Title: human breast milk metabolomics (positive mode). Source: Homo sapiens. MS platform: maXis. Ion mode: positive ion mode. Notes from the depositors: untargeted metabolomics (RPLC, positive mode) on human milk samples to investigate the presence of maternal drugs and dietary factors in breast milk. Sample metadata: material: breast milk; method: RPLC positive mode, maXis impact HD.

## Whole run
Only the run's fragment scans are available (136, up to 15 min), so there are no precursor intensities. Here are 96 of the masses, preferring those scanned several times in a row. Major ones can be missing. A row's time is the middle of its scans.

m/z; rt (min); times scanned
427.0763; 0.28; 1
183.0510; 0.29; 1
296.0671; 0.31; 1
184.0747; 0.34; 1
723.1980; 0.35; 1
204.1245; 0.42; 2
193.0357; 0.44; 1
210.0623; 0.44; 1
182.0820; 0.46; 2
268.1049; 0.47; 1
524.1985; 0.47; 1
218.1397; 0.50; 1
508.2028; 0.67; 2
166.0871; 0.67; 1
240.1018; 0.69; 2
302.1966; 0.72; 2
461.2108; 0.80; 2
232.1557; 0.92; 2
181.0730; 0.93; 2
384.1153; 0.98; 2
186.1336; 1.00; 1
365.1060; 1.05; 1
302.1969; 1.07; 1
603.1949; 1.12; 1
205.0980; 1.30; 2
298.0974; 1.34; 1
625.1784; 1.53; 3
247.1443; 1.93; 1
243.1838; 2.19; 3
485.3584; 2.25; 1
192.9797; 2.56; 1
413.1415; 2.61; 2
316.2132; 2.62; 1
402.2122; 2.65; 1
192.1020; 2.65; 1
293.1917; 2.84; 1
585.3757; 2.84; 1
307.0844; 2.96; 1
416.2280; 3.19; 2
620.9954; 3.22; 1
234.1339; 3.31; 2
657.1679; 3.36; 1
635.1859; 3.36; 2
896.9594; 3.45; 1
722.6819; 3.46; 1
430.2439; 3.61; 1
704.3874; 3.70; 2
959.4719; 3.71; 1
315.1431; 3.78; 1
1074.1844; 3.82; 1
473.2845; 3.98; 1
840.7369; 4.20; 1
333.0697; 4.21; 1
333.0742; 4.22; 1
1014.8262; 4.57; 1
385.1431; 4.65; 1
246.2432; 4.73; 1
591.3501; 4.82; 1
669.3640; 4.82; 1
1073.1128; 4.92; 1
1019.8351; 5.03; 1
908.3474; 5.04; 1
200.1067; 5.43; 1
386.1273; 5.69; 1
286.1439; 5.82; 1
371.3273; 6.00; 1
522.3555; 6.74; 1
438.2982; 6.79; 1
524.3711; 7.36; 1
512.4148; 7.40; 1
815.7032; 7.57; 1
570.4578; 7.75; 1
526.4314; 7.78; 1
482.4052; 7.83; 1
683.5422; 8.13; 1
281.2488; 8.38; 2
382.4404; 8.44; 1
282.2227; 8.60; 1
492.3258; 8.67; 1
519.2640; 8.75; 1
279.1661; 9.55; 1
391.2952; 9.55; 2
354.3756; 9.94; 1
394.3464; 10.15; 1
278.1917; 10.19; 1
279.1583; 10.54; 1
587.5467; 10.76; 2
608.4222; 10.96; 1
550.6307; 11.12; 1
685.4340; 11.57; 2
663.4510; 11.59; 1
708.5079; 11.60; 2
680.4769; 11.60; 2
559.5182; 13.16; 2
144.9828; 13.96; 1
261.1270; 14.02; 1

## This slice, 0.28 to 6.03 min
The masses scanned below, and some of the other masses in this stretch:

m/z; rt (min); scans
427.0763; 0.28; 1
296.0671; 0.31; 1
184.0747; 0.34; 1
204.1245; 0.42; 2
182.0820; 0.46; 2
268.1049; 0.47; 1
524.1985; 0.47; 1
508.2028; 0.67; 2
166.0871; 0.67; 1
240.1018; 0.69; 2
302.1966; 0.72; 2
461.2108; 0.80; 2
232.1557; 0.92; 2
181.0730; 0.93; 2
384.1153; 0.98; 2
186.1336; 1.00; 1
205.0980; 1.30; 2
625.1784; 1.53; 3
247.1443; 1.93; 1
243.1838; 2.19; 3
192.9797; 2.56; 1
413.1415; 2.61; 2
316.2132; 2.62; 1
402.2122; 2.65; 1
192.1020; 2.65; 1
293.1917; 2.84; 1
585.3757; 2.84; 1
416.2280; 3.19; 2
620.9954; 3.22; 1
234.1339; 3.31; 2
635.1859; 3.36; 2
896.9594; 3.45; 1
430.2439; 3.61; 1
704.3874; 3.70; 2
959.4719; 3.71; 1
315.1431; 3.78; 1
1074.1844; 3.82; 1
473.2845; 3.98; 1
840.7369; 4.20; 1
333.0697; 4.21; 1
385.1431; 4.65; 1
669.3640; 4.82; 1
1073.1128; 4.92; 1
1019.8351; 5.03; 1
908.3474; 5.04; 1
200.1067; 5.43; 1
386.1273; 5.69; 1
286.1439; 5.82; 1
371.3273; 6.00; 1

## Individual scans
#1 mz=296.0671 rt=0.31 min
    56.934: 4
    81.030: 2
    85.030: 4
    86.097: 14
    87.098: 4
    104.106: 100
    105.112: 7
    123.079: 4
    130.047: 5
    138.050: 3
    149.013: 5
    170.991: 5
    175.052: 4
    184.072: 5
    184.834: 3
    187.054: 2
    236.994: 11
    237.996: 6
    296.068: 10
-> C8H20NO6P, seen as [M+K]+; assigned to Glycero-3-phosphocholine, C[N+](C)(C)CCOP(=O)([O-])OCC(O)CO. Confidence 0.92. Likely class: Glycerophospholipids.
Structure candidates for C8H20NO6P [M+K]+, most likely first: Glycero-3-phosphocholine, C[N+](C)(C)CCOP(=O)([O-])OCC(O)CO, p=0.92; none of these, p=0.08
Annotated peaks: 85.030 C4H5O2+; 86.097 C5H12N+; 104.106 C5H14NO+ choline; 184.072 C5H15NO4P+ phosphocholine head group; 236.994 C5H11KO6P+; 296.068 C8H20KNO6P+ precursor

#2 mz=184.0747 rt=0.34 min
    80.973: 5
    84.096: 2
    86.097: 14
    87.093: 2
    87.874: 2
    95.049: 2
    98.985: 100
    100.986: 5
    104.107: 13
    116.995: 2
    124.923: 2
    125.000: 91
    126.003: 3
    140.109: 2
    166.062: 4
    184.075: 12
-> Level 3: C5H14NO4P | [M+H]+ | Phosphocholine or isomer | C[N+](C)(C)CCOP(=O)([O-])O. (Organic nitrogen compounds > Organonitrogen compounds).
Annotated peaks: 80.973 H2O3P+; 86.097 C5H12N+; 98.985 H4O4P+; 104.107 C5H14NO+; 125.000 C2H6O4P+; 166.062 C5H13NO3P+; 184.075 C5H15NO4P+ precursor

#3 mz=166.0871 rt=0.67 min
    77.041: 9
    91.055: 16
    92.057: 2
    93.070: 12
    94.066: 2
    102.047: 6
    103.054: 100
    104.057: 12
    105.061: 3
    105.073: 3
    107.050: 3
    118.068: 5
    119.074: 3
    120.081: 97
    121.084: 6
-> Phenylalanine, C9H11NO2, [M+H]+, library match (level 2). SMILES NC(Cc1ccccc1)C(=O)O. (Carboxylic acids and derivatives).
Annotated peaks: 91.055 C7H7+ benzyl/tropylium; 93.070 C7H9+; 103.054 C8H7+; 120.081 C8H10N+ phenylalanine immonium

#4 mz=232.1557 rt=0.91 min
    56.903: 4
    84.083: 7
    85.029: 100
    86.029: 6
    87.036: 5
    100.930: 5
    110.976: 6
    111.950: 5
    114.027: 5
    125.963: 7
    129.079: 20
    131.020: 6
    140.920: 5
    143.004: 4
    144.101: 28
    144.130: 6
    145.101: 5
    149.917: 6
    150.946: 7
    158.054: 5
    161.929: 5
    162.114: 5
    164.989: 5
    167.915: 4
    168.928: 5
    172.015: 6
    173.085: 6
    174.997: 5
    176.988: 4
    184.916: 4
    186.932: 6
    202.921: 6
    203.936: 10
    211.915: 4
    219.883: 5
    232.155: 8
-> Ion formula C11H22NO4+; adduct and structure open. Confidence 0.98.
Annotated peaks: 85.029 C4H5O2+; 144.101 C7H14NO2+; 162.114 C7H16NO3+; 232.155 C11H22NO4+ precursor

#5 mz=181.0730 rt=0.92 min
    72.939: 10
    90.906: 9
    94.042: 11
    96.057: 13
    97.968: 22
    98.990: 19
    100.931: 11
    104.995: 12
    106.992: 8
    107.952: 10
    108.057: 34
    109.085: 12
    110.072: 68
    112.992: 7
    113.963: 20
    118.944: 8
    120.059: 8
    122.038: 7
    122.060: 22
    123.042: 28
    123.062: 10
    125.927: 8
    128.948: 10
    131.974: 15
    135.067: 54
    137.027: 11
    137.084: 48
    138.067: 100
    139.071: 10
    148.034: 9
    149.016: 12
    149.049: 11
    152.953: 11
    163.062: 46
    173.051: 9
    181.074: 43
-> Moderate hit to Theobromine, O=c1[nH]c(=O)n(C)c2ncn(C)c12; C7H8N4O2 as [M+H]+. The formula is firmer than the structure. Belongs to Organoheterocyclic compounds / Imidazopyrimidines.
Annotated peaks: 108.057 C5H6N3+; 110.072 C5H8N3+; 135.067 C6H7N4+; 137.084 C6H9N4+; 138.067 C6H8N3O+; 163.062 C7H7N4O+; 181.074 C7H9N4O2+ precursor

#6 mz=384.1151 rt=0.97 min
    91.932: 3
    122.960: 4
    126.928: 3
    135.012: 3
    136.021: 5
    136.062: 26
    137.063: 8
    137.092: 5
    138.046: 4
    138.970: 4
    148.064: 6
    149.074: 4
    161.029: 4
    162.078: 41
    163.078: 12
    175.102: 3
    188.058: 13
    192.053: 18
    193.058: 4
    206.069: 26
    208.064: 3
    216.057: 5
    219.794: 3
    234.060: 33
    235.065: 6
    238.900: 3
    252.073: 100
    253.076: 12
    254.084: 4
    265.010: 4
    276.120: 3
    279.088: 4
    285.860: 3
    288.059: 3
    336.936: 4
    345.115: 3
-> Formula C14H17N5O8, ion [M+H]+. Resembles S-N6-succinyladenosine (O=C(O)CC(Nc1ncnc2c1ncn2C1OC(CO)C(O)C1O)C(=O)O) but not peak for peak; possibly an isomer. (Purine nucleosides).
Annotated peaks: 188.058 C8H6N5O+; 206.069 C8H8N5O2+; 252.073 C9H10N5O4+

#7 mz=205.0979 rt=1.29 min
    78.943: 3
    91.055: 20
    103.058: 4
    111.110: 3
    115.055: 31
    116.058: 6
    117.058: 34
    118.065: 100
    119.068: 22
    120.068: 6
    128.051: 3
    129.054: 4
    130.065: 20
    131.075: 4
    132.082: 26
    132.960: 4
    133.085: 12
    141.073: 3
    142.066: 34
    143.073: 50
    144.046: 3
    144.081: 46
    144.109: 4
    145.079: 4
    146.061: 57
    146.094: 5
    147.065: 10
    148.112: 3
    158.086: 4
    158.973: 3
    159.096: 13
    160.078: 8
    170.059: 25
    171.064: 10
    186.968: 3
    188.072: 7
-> Tentative: Tryptophan (C11H12N2O2, [M+H]+), C(N)(Cc1c[nH]c2ccccc12)C(=O)O, or a close isomer. Belongs to Organoheterocyclic compounds / Indoles and derivatives.
Annotated peaks: 91.055 C7H7+; 115.055 C9H7+; 118.065 C8H8N+; 130.065 C9H8N+; 132.082 C9H10N+; 142.066 C10H8N+; 144.081 C10H10N+; 146.061 C9H8NO+; 170.059 C11H8NO+; 188.072 C11H10NO2+

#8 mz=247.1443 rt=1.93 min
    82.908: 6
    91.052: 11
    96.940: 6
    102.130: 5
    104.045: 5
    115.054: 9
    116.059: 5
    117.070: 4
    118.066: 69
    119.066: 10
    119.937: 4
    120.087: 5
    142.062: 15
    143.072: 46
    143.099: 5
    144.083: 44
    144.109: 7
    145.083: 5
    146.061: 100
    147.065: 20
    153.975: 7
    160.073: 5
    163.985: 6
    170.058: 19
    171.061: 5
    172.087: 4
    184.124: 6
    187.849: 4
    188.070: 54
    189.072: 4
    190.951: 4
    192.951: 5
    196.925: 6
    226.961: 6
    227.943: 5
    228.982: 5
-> Ion formula C14H19N2O2+; adduct and structure open. Confidence 1.00. Likely class: Carboxylic acids and derivatives.
Annotated peaks: 115.054 C9H7+; 117.070 C9H9+; 118.066 C8H8N+; 144.083 C10H10N+; 146.061 C9H8NO+; 188.070 C11H10NO2+

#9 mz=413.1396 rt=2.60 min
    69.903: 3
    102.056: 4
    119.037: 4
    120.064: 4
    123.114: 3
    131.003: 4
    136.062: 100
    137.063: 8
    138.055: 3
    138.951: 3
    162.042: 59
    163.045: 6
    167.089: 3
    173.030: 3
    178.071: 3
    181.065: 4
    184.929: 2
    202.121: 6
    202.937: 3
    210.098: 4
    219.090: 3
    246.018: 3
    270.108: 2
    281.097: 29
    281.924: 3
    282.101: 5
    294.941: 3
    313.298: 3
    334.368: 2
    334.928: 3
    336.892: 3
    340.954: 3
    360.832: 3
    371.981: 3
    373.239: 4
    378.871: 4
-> Tentative: N6-Threonylcarbamoyladenosine (C15H20N6O8, [M+H]+), CC(O)C(NC(=O)Nc1ncnc2c1ncn2C1OC(CO)C(O)C1O)C(=O)O, or a close isomer. Compound class: Nucleosides, nucleotides, and analogues / Purine nucleosides.
Annotated peaks: 102.056 C4H8NO2+; 162.042 C6H4N5O+

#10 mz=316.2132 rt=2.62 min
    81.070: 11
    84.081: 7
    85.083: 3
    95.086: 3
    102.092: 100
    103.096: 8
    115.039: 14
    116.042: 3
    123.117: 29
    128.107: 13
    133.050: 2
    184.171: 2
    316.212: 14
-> Likely formula C16H29NO5 ([M+H]+, ion C16H30NO5+). Confidence 0.91. Likely class: Fatty Acyls.
Structure candidates for C16H29NO5 [M+H]+, most likely first: COC(=O)CCC(=O)OCCN1C(C)(C)CC(O)CC1(C)C, p=0.11; CC1(C)CC(OC(=O)CCCC(=O)O)CC(C)(C)N1CCO (in silico), p=0.03; COC(=O)CCC(=O)OC1CC(C)(C)N(CCO)C(C)(C)C1 (in silico), p=0.03; none of these, p=0.83
Annotated peaks: 81.070 C6H9+; 84.081 C5H10N+; 102.092 C5H12NO+; 115.039 C5H7O3+; 123.117 C9H15+; 128.107 C7H14NO+; 316.212 C16H30NO5+ precursor

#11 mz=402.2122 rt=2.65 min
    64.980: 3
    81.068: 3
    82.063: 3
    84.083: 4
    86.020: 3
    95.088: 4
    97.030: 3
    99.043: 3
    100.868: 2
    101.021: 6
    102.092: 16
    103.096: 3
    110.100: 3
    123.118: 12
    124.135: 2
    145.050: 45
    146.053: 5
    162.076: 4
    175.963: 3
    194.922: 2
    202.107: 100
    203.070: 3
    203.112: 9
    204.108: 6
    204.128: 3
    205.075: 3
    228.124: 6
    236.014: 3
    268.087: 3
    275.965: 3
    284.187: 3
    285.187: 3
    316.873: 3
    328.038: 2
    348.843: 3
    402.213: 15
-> Likely formula C19H31NO8 ([M+H]+, ion C19H32NO8+). Confidence 0.93. Likely class: Carboxylic acids and derivatives.
Structure candidates for C19H31NO8 [M+H]+, most likely first: CC1(C)CC(OC(=O)CCC(=O)O)CC(C)(C)N1CCOC(=O)CCC(=O)O (in silico), p=0.22; none of these, p=0.78
Annotated peaks: 102.092 C5H12NO+; 123.118 C9H15+; 145.050 C6H9O4+; 202.107 C9H16NO4+; 228.124 C11H18NO4+; 402.213 C19H32NO8+ precursor

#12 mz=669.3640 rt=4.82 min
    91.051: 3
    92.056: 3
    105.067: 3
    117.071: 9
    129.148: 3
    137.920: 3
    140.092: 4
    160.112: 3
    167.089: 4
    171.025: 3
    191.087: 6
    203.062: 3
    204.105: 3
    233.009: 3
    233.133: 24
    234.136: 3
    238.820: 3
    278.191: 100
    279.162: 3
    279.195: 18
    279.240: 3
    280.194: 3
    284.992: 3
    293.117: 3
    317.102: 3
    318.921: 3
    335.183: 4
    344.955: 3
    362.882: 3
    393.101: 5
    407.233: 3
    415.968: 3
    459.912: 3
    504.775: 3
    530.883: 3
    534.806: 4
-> Ion formula C42H50N2NaO4+; adduct and structure open. Confidence 0.91.
Structure candidates for C21H25NO2 [2M+Na]+, most likely first: CN(C)CCCC1(OC=O)c2ccccc2CCc2ccccc21 (in silico), p=0.15; none of these, p=0.85
Annotated peaks: 117.071 C9H9+; 191.087 C15H11+

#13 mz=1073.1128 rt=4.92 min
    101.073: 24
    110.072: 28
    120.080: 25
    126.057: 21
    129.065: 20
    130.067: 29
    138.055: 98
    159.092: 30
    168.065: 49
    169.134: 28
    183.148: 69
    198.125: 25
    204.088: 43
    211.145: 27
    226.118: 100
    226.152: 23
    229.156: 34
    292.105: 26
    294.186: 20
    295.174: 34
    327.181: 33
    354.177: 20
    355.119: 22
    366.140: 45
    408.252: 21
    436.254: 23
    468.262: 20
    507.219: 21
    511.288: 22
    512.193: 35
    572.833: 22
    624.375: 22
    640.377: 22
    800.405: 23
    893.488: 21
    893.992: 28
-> By mass alone: 126.057 C6H8NO2+, 101.073 C4H9N2O+.

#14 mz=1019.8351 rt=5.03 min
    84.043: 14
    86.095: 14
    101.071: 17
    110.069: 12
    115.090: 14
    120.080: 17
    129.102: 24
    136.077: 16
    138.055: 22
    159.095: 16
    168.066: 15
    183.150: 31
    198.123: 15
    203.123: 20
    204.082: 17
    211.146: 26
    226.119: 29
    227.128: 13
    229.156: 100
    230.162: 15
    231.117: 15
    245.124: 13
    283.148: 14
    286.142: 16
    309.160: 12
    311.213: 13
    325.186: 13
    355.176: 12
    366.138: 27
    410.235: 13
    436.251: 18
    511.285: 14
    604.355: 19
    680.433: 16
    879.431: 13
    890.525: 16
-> By mass alone: 101.071 C4H9N2O+, 86.095 C5H12N+.

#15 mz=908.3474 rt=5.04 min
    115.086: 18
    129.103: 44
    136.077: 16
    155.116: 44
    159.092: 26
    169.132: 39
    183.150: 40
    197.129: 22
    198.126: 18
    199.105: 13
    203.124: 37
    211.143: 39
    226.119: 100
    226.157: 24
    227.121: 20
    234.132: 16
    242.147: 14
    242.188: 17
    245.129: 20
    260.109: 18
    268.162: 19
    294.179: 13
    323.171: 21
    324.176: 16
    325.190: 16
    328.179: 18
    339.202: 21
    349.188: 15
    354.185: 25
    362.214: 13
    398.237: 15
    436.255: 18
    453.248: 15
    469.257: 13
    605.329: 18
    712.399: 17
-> By mass alone: 115.086 C5H11N2O+.

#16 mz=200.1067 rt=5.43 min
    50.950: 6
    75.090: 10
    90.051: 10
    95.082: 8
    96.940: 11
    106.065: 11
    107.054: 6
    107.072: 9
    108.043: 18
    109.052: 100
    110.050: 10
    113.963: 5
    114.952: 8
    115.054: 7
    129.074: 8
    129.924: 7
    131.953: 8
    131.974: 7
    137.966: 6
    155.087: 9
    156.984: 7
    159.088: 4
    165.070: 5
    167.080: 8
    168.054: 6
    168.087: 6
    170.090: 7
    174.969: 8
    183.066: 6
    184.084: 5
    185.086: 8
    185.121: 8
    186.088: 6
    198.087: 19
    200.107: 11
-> Likely formula C13H13NO ([M+H]+, ion C13H14NO+). Confidence 0.94.
Structure candidates for C13H13NO [M+H]+, most likely first: p-(p-Toluidino)phenol, Cc1ccc(Nc2ccc(O)cc2)cc1, p=0.15; none of these, p=0.85
Annotated peaks: 106.065 C7H8N+; 108.043 C6H6NO+; 115.054 C9H7+; 155.087 C12H11+; 165.070 C13H9+; 200.107 C13H14NO+ precursor

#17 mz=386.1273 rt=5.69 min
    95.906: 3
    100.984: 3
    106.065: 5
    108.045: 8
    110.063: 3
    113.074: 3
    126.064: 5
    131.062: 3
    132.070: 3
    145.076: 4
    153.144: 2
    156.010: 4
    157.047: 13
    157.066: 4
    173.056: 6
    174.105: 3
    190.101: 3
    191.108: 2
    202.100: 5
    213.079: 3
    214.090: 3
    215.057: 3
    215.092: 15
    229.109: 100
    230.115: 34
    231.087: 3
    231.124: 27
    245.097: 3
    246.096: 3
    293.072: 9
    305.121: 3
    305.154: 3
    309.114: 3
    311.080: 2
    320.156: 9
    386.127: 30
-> Likely formula C18H19N5O3S ([M+H]+, ion C18H20N5O3S+). Confidence 0.94. Likely class: Benzene and substituted derivatives.
Structure candidates for C18H19N5O3S [M+H]+, most likely first: Nc1ccc(S(=O)(=O)Nc2nc3ccccc3nc2N2CCOCC2)cc1, p=0.11; none of these, p=0.89
Annotated peaks: 106.065 C7H8N+; 108.045 C6H6NO+; 157.066 C11H9O+; 229.109 C12H13N4O+; 231.124 C12H15N4O+; 386.127 C18H20N5O3S+ precursor

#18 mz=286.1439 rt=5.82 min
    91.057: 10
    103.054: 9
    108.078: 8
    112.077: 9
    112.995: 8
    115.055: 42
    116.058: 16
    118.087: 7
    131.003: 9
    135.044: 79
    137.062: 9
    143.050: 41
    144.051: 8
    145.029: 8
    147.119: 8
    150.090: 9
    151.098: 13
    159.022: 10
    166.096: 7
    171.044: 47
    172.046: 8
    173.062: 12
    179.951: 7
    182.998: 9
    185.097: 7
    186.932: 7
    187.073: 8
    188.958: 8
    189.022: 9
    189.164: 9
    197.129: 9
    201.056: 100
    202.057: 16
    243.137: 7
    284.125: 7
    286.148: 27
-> C17H19NO3, [M+H]+: Piperine or an isomer (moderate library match). O=C(C=CC=Cc1ccc2c(c1)OCO2)N1CCCCC1. (Alkaloids and derivatives).
Annotated peaks: 103.054 C8H7+; 112.077 C6H10NO+; 115.055 C9H7+; 135.044 C8H7O2+; 143.050 C10H7O+; 171.044 C11H7O2+; 173.062 C11H9O2+; 185.097 C13H13O+; 201.056 C12H9O3+

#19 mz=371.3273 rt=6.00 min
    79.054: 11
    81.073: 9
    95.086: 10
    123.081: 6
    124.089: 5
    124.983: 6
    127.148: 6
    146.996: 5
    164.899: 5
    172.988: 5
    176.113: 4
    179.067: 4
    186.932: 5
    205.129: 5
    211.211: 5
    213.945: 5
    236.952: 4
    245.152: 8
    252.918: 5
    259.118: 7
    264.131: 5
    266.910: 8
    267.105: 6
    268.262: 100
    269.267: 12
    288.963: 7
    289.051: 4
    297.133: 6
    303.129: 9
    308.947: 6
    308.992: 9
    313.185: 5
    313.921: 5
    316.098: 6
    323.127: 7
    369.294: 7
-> Ion formula C21H43N2O3+; adduct and structure open. Confidence 0.97.
Annotated peaks: 79.054 C6H7+; 95.086 C7H11+; 123.081 C8H11O+; 127.148 C9H19+; 268.262 C17H34NO+

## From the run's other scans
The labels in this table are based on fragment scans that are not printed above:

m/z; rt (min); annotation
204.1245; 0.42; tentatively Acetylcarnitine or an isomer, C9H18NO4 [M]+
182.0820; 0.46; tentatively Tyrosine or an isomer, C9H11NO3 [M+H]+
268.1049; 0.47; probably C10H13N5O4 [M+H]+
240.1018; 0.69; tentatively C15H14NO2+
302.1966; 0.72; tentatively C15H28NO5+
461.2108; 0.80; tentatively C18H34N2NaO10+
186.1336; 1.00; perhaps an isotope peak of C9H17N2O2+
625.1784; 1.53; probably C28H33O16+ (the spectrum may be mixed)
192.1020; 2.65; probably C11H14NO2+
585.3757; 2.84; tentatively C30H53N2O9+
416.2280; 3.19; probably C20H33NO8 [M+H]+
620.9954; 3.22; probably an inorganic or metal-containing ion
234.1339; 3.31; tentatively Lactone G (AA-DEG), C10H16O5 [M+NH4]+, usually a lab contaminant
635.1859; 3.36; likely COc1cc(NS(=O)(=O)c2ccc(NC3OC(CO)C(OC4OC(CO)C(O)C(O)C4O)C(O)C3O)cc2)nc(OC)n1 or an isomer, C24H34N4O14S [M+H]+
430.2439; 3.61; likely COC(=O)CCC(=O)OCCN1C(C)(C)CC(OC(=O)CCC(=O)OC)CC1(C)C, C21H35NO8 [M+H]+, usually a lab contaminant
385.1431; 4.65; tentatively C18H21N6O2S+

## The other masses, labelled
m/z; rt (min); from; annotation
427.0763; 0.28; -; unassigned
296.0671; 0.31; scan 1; Glycero-3-phosphocholine, C8H20NO6P [M+K]+
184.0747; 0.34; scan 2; tentatively Phosphocholine or an isomer, C5H14NO4P [M+H]+
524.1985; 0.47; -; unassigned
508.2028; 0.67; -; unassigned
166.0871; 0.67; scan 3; putatively Phenylalanine, C9H11NO2 [M+H]+
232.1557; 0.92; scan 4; C11H22NO4+
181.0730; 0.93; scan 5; tentatively Theobromine or an isomer, C7H8N4O2 [M+H]+
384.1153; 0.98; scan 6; tentatively S-N6-succinyladenosine or an isomer, C14H17N5O8 [M+H]+
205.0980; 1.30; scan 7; tentatively Tryptophan or an isomer, C11H12N2O2 [M+H]+
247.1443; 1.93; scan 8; C14H19N2O2+
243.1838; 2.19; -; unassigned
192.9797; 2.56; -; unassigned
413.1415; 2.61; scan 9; tentatively N6-Threonylcarbamoyladenosine or an isomer, C15H20N6O8 [M+H]+
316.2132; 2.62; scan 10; probably C16H29NO5 [M+H]+
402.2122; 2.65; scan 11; probably C19H31NO8 [M+H]+
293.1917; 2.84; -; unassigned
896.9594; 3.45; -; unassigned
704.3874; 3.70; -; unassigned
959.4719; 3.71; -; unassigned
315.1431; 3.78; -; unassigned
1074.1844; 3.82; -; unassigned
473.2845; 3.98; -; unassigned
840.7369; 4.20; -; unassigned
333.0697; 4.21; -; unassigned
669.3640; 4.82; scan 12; C42H50N2NaO4+
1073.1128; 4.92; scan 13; unassigned
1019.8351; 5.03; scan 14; unassigned
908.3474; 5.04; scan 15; unassigned
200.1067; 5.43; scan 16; probably C13H13NO [M+H]+
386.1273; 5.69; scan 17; probably C18H19N5O3S [M+H]+
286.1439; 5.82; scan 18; tentatively Piperine or an isomer, C17H19NO3 [M+H]+
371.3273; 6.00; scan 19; C21H43N2O3+